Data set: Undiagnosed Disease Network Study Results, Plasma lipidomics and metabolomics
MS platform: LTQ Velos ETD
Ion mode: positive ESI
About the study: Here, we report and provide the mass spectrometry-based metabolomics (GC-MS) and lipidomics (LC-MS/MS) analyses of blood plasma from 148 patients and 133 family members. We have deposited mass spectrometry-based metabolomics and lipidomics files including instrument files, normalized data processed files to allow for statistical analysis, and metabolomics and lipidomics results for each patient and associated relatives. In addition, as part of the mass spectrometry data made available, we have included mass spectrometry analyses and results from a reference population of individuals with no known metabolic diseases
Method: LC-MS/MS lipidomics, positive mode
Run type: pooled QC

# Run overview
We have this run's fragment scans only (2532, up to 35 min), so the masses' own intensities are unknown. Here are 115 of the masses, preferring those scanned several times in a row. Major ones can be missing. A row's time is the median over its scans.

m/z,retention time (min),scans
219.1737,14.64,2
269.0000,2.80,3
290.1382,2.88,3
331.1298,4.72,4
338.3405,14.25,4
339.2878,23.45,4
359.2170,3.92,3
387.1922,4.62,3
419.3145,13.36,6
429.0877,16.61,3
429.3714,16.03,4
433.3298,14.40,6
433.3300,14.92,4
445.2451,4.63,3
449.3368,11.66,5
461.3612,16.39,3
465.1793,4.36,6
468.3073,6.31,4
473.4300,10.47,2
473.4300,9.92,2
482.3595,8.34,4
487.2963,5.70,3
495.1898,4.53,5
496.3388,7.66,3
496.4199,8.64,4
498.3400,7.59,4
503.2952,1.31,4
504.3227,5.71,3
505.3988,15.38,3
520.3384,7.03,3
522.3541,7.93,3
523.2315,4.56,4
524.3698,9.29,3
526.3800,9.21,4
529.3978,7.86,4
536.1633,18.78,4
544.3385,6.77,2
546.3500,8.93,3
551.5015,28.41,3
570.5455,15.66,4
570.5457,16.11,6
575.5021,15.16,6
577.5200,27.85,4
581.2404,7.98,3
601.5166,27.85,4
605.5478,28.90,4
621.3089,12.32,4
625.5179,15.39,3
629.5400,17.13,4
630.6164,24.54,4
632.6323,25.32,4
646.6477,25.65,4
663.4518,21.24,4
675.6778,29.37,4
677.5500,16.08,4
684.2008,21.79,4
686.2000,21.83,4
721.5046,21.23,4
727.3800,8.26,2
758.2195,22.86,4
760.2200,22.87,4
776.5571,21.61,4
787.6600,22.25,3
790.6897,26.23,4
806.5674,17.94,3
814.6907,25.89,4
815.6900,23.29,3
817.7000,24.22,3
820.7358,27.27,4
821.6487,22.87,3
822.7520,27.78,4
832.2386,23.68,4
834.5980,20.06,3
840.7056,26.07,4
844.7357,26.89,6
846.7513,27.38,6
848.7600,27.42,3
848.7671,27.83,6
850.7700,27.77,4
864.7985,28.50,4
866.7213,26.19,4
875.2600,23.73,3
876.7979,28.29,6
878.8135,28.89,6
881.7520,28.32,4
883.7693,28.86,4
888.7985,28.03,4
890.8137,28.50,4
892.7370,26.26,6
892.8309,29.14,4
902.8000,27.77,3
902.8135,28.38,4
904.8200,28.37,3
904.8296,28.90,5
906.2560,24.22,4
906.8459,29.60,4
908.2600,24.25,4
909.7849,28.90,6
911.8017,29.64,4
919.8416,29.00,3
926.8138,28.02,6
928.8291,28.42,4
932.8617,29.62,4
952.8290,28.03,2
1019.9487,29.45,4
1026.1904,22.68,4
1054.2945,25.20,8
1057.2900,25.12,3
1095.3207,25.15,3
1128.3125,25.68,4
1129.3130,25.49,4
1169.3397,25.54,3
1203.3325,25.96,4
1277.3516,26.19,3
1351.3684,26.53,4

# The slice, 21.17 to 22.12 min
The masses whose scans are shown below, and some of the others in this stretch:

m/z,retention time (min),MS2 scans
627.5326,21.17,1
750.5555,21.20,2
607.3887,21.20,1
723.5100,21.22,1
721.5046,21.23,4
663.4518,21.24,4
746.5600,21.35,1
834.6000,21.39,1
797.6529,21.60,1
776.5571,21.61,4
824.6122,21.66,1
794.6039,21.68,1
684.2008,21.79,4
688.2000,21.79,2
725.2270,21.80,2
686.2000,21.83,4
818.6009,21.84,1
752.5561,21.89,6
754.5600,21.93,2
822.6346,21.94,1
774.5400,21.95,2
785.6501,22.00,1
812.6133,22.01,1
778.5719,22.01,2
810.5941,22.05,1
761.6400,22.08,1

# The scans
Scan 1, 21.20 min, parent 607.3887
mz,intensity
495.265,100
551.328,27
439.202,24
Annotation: Ion C38H56O4P+, likely [M+H]+ of C38H55O4P; structure open. Likely class: Organic phosphoric acids and derivatives.
Chance of each structure for C38H55O4P [M+H]+:
0.16 CC(C)(C)c1ccc(OP(=O)(Oc2ccc(C(C)(C)C)cc2C(C)(C)C)Oc2ccc(C(C)(C)C)cc2C(C)(C)C)cc1 (in silico)
0.04 (2-tert-butylphenyl) bis(2,4-ditert-butylphenyl) phosphate, CC(C)(C)c1ccc(OP(=O)(Oc2ccccc2C(C)(C)C)Oc2ccc(C(C)(C)C)cc2C(C)(C)C)c(C(C)(C)C)c1
0.80 something else
Peaks:
439.202 C26H32O4P+
495.265 C30H40O4P+
551.328 C34H48O4P+ (loss of C4H8)

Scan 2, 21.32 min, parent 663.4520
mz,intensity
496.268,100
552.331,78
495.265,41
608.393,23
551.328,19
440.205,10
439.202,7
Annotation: Likely Tris(2,4-di-tert-butylphenyl)phosphate, CC(C)(C)c1ccc(OP(=O)(Oc2ccc(C(C)(C)C)cc2C(C)(C)C)Oc2ccc(C(C)(C)C)cc2C(C)(C)C)c(C(C)(C)C)c1 (C42H63O4P, [M+H]+). Much of the strong signal is not assigned to this ion.

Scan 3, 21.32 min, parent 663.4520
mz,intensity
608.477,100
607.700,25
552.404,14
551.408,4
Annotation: Composition C42H64O4P+; not identified further. This scan alone may not settle the call.

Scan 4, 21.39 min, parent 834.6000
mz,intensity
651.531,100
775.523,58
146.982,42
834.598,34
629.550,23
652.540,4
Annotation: Ion formula probably C46H86NNaO8P+. Likely class: Glycerophospholipids.
Peaks:
146.982 C2H5NaO4P+
775.523 C43H77NaO8P+ (loss of C3H9N)
834.598 precursor

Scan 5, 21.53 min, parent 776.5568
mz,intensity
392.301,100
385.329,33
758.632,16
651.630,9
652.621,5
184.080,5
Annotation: Ion formula probably C45H79NO7P+. This scan alone may not settle the call.

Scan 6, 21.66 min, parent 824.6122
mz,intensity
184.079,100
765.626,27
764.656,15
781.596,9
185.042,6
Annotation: Ion formula probably C47H87NO8P+. This scan alone may not settle the call. Much of the strong signal is not assigned to this ion.

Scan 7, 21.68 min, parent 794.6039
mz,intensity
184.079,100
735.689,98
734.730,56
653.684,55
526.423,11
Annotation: Ion formula probably C46H85NO7P+. Much of the strong signal is not assigned to this ion.

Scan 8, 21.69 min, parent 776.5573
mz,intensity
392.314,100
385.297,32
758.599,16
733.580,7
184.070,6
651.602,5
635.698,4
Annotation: Composition C45H79NO7P+; not identified further. Likely class: Glycerophospholipids. This scan alone may not settle the call.
Peaks:
385.297 C25H39NO2+•
392.314 C24H42NO3+

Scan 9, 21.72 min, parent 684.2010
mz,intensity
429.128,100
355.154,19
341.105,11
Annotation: Likely siloxane background ion. This scan alone may not settle the call.

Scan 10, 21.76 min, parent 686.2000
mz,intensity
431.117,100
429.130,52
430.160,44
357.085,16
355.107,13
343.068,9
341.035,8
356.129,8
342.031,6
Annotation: Likely siloxane background ion. This scan alone may not settle the call.

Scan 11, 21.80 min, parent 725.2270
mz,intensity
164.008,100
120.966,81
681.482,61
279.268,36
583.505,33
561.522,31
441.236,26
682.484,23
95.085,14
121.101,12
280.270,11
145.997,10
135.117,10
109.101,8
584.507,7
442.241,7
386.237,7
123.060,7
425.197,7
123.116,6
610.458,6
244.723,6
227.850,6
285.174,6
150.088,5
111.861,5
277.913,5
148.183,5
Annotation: Ion formula probably C33H41O18+. This scan alone may not settle the call. Much of the strong signal is not assigned to this ion.

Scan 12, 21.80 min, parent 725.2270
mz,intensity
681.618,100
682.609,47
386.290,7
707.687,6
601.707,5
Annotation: Ion formula probably C33H41O18+. This scan alone may not settle the call. Much of the strong signal is not assigned to this ion.

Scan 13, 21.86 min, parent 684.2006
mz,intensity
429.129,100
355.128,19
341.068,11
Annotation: Likely siloxane background ion. This scan alone may not settle the call.

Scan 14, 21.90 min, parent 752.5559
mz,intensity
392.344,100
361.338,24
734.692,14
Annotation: Ion formula probably C43H79NO7P+. This scan alone may not settle the call.

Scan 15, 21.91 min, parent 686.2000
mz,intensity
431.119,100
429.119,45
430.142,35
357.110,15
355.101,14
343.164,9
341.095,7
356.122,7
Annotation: Likely siloxane background ion. This scan alone may not settle the call.

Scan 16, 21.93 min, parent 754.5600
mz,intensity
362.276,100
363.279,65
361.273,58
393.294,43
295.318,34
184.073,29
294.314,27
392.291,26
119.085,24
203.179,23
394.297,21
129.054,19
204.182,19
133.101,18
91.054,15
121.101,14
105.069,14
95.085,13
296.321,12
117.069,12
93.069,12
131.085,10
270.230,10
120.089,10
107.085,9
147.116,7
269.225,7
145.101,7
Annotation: Small ions: 147.116 C11H15+, 145.101 C11H13+, 133.101 C10H13+, 131.085 C10H11+, 129.054 C6H9O3+, 121.101 C9H13+, 119.085 C9H11+, 117.069 C9H9+, 107.085 C8H11+, 105.069 C8H9+, 95.085 C7H11+, 93.069 C7H9+, 91.054 C7H7+.

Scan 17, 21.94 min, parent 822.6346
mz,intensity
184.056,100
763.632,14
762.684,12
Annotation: Ion formula probably C48H89NO7P+. This scan alone may not settle the call. Much of the strong signal is not assigned to this ion.

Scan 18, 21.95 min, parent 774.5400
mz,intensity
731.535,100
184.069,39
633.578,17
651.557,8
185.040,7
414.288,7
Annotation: Ion formula probably C45H77NO7P+.
Peaks:
731.535 C44H76O6P+ (loss of HNCO)

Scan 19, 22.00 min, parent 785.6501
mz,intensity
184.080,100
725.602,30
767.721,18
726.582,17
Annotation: Composition C45H90N2O6P+; not identified further.

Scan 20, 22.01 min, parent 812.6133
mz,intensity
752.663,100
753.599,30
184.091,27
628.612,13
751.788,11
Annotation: Ion formula probably C46H87NO8P+. This scan alone may not settle the call. Much of the strong signal is not assigned to this ion.

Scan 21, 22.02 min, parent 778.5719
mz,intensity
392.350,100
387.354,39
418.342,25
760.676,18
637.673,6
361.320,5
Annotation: Ion formula probably C45H81NO7P+. Likely class: Glycerophospholipids. This scan alone may not settle the call.
Peaks:
392.350 C25H46NO2+
418.342 C23H49NO3P+

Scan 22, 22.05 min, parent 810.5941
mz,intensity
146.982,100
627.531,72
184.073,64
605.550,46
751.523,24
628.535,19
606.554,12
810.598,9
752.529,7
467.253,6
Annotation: Composition C44H86NNaO8P+; not identified further. This scan alone may not settle the call.
Peaks:
146.982 C2H5NaO4P+
467.253 C23H41NaO6P+
605.550 C39H73O4+
751.523 C41H77NaO8P+ (loss of C3H9N)
810.598 precursor

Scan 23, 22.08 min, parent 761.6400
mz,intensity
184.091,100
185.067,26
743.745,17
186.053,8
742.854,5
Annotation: Ion formula probably C43H88N2O6P+. The selected precursor is its M+2 isotope peak.

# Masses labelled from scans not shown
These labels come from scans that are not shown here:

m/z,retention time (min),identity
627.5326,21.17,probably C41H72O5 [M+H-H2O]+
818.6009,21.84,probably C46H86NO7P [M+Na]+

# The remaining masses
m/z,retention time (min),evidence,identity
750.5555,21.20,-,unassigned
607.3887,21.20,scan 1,probably C38H55O4P [M+H]+
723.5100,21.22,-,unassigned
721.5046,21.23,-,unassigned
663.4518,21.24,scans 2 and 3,"likely Tris(2,4-di-tert-butylphenyl)phosphate, C42H63O4P [M+H]+ (the spectrum may be mixed), usually a lab contaminant"
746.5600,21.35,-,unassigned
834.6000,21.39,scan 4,tentatively C46H86NNaO8P+
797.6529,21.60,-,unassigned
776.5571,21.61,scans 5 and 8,tentatively C45H79NO7P+
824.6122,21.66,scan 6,tentatively C47H87NO8P+ (the spectrum may be mixed)
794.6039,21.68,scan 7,tentatively C46H85NO7P+ (the spectrum may be mixed)
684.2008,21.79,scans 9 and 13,probably a siloxane background ion
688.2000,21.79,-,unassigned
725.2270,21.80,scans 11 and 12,tentatively C33H41O18+ (the spectrum may be mixed)
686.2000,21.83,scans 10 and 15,probably a siloxane background ion
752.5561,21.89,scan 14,tentatively C43H79NO7P+
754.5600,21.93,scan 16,unassigned
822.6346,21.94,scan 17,tentatively C48H89NO7P+ (the spectrum may be mixed)
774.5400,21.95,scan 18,tentatively C45H77NO7P+
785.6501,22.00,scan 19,probably C45H90N2O6P+
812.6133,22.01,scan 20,tentatively C46H87NO8P+ (the spectrum may be mixed)
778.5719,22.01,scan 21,tentatively C45H81NO7P+
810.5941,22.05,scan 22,probably C44H86NNaO8P+
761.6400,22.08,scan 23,perhaps an isotope peak of C43H88N2O6P+